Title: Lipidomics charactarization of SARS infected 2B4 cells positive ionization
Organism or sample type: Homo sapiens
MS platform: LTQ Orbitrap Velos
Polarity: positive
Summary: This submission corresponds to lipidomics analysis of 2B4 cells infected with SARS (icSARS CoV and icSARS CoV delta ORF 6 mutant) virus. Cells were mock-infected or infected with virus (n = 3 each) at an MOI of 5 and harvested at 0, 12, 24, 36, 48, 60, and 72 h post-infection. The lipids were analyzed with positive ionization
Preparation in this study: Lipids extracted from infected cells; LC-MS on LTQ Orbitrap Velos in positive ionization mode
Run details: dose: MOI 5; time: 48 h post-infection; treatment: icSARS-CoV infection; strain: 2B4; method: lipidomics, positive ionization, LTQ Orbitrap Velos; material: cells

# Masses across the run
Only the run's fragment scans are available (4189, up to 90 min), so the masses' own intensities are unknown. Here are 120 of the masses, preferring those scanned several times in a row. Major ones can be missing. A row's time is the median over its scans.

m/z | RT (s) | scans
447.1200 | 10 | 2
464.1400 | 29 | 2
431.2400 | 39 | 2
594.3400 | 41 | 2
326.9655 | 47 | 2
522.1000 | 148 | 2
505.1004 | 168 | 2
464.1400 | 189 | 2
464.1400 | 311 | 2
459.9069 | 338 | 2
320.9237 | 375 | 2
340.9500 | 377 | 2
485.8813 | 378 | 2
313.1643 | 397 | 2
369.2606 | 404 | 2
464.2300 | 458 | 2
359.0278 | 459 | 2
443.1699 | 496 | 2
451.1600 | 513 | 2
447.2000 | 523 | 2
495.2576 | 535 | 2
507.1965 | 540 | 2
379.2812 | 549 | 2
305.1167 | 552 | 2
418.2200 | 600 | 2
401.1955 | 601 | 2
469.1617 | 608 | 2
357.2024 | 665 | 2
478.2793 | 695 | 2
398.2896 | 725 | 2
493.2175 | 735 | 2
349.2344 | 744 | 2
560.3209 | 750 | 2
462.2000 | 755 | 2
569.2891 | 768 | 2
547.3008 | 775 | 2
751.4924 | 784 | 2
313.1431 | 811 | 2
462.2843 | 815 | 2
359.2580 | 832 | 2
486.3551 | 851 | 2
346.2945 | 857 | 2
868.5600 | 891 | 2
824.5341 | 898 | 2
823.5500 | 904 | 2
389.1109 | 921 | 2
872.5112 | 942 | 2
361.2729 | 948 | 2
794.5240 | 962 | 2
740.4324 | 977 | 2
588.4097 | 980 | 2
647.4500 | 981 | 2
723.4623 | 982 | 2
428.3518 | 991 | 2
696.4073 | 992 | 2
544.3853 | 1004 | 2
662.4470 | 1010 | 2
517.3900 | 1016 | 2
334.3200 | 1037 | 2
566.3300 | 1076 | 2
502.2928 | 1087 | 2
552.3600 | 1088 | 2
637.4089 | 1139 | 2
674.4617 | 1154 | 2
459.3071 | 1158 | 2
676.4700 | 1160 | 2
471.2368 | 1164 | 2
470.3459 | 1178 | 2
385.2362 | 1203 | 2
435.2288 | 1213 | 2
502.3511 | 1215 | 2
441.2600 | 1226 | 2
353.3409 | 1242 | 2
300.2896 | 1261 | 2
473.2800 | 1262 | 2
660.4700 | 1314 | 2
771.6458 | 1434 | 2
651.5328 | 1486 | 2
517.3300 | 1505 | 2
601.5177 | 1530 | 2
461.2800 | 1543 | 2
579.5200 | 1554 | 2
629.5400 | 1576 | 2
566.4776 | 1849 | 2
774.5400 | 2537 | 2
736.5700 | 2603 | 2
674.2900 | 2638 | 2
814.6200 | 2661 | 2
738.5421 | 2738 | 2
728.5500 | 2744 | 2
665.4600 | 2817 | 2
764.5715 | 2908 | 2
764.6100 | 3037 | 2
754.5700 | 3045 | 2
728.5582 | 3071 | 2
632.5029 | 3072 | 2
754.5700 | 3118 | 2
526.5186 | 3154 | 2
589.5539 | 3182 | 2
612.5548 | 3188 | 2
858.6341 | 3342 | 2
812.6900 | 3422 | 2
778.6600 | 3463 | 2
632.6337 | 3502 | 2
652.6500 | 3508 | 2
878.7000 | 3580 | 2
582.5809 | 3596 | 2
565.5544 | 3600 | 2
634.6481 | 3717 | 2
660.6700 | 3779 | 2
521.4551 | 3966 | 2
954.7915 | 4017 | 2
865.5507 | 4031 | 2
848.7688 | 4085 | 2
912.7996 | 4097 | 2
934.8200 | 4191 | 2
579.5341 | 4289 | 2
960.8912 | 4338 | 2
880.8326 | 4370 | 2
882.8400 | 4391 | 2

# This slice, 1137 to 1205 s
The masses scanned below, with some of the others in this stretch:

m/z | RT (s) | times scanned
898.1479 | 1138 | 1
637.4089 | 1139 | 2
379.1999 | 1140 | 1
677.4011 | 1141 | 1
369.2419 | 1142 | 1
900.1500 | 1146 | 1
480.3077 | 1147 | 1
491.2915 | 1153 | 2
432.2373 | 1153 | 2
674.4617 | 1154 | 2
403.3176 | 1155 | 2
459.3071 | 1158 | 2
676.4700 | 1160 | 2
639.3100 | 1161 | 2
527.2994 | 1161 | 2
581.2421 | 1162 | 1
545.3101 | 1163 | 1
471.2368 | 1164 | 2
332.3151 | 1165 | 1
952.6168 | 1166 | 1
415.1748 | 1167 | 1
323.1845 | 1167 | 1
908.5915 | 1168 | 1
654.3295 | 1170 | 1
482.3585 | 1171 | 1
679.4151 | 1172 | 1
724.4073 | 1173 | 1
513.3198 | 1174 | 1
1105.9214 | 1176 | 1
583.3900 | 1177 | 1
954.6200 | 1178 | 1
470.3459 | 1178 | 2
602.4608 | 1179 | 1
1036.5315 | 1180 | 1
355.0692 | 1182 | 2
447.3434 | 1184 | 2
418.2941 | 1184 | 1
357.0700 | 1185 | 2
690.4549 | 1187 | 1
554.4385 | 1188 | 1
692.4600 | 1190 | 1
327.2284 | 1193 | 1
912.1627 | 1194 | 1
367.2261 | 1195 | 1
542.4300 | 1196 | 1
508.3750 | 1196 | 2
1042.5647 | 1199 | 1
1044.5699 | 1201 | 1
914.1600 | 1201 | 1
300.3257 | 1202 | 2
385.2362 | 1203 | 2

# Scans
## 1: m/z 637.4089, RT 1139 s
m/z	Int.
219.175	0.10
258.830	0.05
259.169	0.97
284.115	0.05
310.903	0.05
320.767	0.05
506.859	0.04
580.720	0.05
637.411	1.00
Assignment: Candidate ion formulas, none certain: C39H57O7+ 0.30.

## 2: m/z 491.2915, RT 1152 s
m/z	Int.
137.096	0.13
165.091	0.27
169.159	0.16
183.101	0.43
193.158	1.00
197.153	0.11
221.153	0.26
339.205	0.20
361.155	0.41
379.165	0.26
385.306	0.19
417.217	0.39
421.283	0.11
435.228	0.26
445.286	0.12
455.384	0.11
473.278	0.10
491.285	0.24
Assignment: Mass differences fit CH2O2 to 445.286, C4H8 to 435.228. Small ions: 169.159 C11H21O+. Candidate ion formulas, none certain: C30H39N2O4+ 0.39.

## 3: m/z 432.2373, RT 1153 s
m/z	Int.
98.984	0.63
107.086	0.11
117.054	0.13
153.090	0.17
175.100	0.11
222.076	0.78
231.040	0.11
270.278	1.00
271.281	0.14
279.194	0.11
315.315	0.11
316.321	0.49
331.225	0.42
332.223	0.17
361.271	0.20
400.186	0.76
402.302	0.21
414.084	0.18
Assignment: Best ion formula, uncertain: C24H34NO6+. This scan alone may not settle the call.

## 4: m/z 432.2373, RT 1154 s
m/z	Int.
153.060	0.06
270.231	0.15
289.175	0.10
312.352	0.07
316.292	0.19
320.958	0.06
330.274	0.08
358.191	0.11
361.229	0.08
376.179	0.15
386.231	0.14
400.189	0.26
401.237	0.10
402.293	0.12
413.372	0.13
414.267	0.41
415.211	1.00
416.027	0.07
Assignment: Best ion formula, uncertain: C24H34NO6+.
Annotated peaks: 386.231 = C23H32NO4+ (CH2O2 lost) | 400.189 = C23H28O6+• | 415.211 = C24H31O6+ (NH3 lost)

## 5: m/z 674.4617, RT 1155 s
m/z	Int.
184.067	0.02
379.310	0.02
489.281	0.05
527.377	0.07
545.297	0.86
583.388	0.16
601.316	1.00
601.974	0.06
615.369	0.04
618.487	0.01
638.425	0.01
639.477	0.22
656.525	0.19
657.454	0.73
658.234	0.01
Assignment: Best ion formula, uncertain: C39H64NO8+. This scan alone may not settle the call.

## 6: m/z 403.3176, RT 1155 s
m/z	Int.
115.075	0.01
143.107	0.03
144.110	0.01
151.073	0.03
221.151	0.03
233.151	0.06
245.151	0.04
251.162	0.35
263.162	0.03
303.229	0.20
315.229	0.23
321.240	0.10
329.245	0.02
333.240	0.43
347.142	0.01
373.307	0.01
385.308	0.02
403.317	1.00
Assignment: Small ions: 143.107 C8H15O2+. Candidate ion formulas, none certain: C24H44NaO3+ 0.08.

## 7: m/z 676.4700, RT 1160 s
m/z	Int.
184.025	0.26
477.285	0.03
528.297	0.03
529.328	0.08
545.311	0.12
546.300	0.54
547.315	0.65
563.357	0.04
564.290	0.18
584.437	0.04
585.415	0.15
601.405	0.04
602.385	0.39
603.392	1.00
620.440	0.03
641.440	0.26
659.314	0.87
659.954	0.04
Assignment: Best ion formula, uncertain: C39H64NO8+. The selected precursor is its M+2 isotope peak.

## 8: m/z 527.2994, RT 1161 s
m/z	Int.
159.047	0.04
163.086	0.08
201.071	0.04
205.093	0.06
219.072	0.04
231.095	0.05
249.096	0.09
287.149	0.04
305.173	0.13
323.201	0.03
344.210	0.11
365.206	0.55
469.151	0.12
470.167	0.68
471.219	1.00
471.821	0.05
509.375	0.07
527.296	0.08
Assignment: Best ion formula, uncertain: C31H43O7+. This scan alone may not settle the call. Much of the strong signal is not assigned to this ion.

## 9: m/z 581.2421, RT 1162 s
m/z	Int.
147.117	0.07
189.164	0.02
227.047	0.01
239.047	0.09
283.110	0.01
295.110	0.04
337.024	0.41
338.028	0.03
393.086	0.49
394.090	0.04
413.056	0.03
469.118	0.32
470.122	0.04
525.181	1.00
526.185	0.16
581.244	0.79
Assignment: Mass differences fit C4H8 to 525.181. Small ions: 147.117 C11H15+.

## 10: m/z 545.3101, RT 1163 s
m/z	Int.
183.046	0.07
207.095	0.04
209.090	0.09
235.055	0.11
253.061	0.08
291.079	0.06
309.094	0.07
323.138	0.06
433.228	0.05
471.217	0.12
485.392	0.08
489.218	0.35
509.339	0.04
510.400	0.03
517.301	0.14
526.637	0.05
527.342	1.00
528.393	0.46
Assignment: Best ion formula, uncertain: C31H45O8+. Another ion of the same compound would help confirm this. Much of the strong signal is not assigned to this ion.

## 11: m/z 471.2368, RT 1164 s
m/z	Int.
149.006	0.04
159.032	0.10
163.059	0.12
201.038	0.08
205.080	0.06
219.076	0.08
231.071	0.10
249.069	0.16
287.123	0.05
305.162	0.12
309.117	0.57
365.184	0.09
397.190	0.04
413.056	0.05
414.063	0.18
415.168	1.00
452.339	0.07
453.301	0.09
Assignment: Ion formula C27H35O7+; adduct and structure open. This scan alone may not settle the call. Much of the strong signal is not assigned to this ion.

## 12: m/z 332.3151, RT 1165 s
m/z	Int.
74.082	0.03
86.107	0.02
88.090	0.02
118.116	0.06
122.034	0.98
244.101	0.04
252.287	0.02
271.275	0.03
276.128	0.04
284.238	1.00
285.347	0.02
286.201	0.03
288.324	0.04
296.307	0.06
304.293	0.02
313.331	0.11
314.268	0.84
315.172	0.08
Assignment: Ion formula C19H42NO3+; adduct and structure open. This scan alone may not settle the call. Much of the strong signal is not assigned to this ion.

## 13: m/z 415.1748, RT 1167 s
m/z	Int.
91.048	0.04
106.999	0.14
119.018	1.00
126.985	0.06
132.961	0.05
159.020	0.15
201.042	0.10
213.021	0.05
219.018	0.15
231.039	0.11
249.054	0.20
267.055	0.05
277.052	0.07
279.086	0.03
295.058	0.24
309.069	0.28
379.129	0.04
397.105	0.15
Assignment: Ion formula C23H27O7+; adduct and structure open. This scan alone may not settle the call. Much of the strong signal is not assigned to this ion.

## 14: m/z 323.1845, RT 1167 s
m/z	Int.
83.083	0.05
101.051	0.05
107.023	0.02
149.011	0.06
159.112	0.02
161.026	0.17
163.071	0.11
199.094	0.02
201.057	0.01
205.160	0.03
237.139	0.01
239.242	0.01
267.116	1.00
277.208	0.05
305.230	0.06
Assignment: Best ion formula, uncertain: C18H27O5+. This scan alone may not settle the call. Much of the strong signal is not assigned to this ion.

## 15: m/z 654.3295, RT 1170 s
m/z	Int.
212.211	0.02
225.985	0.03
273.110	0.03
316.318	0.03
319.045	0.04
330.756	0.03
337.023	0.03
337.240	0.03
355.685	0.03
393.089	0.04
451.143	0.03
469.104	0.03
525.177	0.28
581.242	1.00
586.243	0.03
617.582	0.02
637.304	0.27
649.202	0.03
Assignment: Best ion formula, uncertain: C33H54NO8P2+.
Annotated peaks: 581.242 = C29H43O8P2+ (C4H11N lost) | 637.304 = C33H51O8P2+ (NH3 lost)
Candidates for C33H50O8P2 [M+NH4]+, with the chance of each: CC(C)(C)c1ccc(OP2(=O)OCC3(CO2)COP(=O)(Oc2ccc(C(C)(C)C)cc2C(C)(C)C)OC3)c(C(C)(C)C)c1, p=0.33 | something else, p=0.67

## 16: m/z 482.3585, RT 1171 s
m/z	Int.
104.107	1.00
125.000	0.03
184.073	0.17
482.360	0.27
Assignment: Likely the lipid LPC O-16:0 (C24H52NO6P, [M+H]+).
Annotated peaks: 104.107 = C5H14NO+ | 184.073 = C5H15NO4P+ | 482.360 = C24H53NO6P+ precursor

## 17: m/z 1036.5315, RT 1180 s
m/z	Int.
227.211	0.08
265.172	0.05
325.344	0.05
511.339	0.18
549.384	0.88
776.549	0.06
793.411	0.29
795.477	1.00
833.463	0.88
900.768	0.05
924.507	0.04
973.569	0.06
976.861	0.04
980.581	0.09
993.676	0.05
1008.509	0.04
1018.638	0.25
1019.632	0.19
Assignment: Best ion formula, uncertain: C49H82NO22+. This scan alone may not settle the call.
Annotated peaks: 511.339 = C32H47O5+ | 793.411 = C37H63NO17+•

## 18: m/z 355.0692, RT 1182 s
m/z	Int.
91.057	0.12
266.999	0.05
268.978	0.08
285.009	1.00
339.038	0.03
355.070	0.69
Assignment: Likely siloxane background ion.

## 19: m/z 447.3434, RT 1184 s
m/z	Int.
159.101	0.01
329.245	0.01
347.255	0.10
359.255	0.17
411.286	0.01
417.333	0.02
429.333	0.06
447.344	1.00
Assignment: Best ion formula, uncertain: C26H48NaO4+. This scan alone may not settle the call.
Annotated peaks: 159.101 = C8H15O3+ | 329.245 = C20H34NaO2+ | 347.255 = C20H36NaO3+ | 359.255 = C21H36NaO3+ (C5H12O lost) | 417.333 = C25H46NaO3+ (CH2O lost) | 429.333 = C26H46NaO3+ (H2O lost) | 447.344 = C26H48NaO4+ precursor
Candidates for C26H48O4 [M+Na]+, with the chance of each: DINCH, CC(C)CCCCCCOC(=O)C1CCCCC1C(=O)OCCCCCCC(C)C, p=0.10 | something else, p=0.90

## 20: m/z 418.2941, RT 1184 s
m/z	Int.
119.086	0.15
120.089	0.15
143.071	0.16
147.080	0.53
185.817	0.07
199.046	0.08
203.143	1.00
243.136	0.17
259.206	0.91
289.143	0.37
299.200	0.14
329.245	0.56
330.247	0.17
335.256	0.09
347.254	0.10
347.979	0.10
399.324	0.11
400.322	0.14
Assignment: Best ion formula, uncertain: C25H40NO4+. This scan alone may not settle the call.
Annotated peaks: 119.086 = C9H11+ | 143.071 = C7H11O3+ | 147.080 = C10H11O+ | 203.143 = C14H19O+ | 259.206 = C18H27O+ | 289.143 = C17H21O4+ | 299.200 = C20H27O2+

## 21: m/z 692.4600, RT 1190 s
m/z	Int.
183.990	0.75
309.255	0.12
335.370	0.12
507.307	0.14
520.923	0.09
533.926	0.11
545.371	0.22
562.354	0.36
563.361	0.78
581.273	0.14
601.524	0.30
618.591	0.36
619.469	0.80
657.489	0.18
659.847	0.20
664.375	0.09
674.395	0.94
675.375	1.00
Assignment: Best ion formula, uncertain: C41H62N3O6+. This scan alone may not settle the call. Much of the strong signal is not assigned to this ion.

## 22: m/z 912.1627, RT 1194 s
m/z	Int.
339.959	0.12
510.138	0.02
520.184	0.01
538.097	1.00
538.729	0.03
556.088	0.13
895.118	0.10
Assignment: Tentatively 3-Hydroxy-3-methylglutaryl-CoA, CC(O)(CC(=O)O)CC(=O)SCCNC(=O)CCNC(=O)C(O)C(C)(C)COP(=O)(O)OP(=O)(O)OCC1OC(n2cnc3c(N)ncnc32)C(O)C1OP(=O)(O)O (C27H44N7O20P3S, [M+H]+). This scan alone may not settle the call.
Candidates for C27H44N7O20P3S [M+H]+, with the chance of each: 3-Hydroxy-3-methylglutaryl-CoA, CC(O)(CC(=O)O)CC(=O)SCCNC(=O)CCNC(=O)C(O)C(C)(C)COP(=O)(O)OP(=O)(O)OCC1OC(n2cnc3c(N)ncnc32)C(O)C1OP(=O)(O)O, p=0.53 | 3-Hydroxyadipyl-CoA, CC(C)(COP(=O)(O)OP(=O)(O)OCC1OC(n2cnc3c(N)ncnc32)C(O)C1OP(=O)(O)O)C(O)C(=O)NCCC(=O)NCCSC(=O)CC(O)CCC(=O)O, p=0.05 | 2-hydroxyadipoyl-CoA, CC(C)(COP(=O)(O)OP(=O)(O)OCC1OC(n2cnc3c(N)ncnc32)C(O)C1OP(=O)(O)O)C(O)C(=O)NCCC(=O)NCCSC(=O)C(O)CCCC(=O)O, p=0.03 | something else, p=0.39

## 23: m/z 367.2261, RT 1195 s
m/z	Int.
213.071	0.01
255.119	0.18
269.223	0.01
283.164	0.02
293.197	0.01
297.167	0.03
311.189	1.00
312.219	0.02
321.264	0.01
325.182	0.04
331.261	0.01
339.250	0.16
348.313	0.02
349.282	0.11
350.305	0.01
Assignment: Best ion formula, uncertain: C24H31O3+. Another ion of the same compound would help confirm this. Much of the strong signal is not assigned to this ion.

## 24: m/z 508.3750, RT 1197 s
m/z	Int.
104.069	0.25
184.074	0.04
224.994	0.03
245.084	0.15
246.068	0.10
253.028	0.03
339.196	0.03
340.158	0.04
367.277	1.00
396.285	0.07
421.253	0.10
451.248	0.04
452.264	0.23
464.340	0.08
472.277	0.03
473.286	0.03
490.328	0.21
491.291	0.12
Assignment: Best ion formula, uncertain: C26H55NO6P+. This scan alone may not settle the call. Much of the strong signal is not assigned to this ion.

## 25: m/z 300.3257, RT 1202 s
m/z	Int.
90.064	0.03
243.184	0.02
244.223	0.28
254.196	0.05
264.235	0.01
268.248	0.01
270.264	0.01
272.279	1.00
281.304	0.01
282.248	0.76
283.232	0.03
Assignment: Ion formula C19H42NO+; adduct and structure open. This scan alone may not settle the call. Much of the strong signal is not assigned to this ion.

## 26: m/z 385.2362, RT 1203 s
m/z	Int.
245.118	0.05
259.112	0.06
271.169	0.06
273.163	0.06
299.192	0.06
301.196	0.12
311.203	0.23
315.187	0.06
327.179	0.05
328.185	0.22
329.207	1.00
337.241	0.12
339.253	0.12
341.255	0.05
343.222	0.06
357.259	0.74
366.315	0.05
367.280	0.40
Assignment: Best ion formula, uncertain: C24H33O4+. Much of the strong signal is not assigned to this ion.

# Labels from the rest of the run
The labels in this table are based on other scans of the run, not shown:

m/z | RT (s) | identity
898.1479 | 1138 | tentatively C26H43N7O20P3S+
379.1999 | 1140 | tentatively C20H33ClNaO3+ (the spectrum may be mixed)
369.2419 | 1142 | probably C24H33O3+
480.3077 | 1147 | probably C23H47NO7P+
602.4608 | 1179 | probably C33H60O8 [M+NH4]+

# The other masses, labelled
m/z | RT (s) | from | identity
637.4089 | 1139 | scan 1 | unlabelled
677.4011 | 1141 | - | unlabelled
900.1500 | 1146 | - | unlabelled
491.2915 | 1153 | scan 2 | unlabelled
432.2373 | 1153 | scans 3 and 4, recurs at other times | tentatively C24H34NO6+ (perhaps background, or a peak's tail)
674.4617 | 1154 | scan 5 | tentatively C39H64NO8+
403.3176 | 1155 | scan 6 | unlabelled
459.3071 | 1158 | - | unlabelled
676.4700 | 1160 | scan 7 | perhaps an isotope peak of C39H64NO8+
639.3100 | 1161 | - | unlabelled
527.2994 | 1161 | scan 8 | tentatively C31H43O7+ (the spectrum may be mixed)
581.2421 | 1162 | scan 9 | unlabelled
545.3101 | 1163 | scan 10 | tentatively C31H45O8+ (the spectrum may be mixed)
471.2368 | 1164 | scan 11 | probably C27H35O7+ (the spectrum may be mixed)
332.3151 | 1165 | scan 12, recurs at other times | probably C19H42NO3+ (the spectrum may be mixed) (perhaps background, or a peak's tail)
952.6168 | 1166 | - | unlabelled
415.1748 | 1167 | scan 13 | probably C23H27O7+ (the spectrum may be mixed)
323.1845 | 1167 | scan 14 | tentatively C18H27O5+ (the spectrum may be mixed)
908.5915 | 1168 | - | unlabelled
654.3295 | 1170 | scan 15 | tentatively C33H54NO8P2+
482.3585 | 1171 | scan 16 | likely LPC O-16:0, C24H52NO6P [M+H]+
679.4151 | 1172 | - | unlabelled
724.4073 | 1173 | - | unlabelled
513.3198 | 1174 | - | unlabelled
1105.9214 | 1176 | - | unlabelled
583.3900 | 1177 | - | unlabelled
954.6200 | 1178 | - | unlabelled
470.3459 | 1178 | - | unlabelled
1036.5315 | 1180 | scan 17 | tentatively C49H82NO22+
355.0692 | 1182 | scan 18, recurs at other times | probably a siloxane background ion (perhaps background, or a peak's tail)
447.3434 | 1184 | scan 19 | tentatively C26H48NaO4+
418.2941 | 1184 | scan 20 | tentatively C25H40NO4+
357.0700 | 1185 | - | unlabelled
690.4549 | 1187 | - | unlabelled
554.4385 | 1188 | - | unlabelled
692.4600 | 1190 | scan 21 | tentatively C41H62N3O6+ (the spectrum may be mixed)
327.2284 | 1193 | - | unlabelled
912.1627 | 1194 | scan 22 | tentatively 3-Hydroxy-3-methylglutaryl-CoA, C27H44N7O20P3S [M+H]+
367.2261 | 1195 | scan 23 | tentatively C24H31O3+ (the spectrum may be mixed)
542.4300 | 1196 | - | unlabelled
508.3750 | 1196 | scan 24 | tentatively C26H55NO6P+ (the spectrum may be mixed)
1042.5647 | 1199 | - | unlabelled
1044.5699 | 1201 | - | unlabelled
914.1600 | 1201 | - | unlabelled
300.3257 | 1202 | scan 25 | probably C19H42NO+ (the spectrum may be mixed)
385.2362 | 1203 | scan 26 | tentatively C24H33O4+ (the spectrum may be mixed)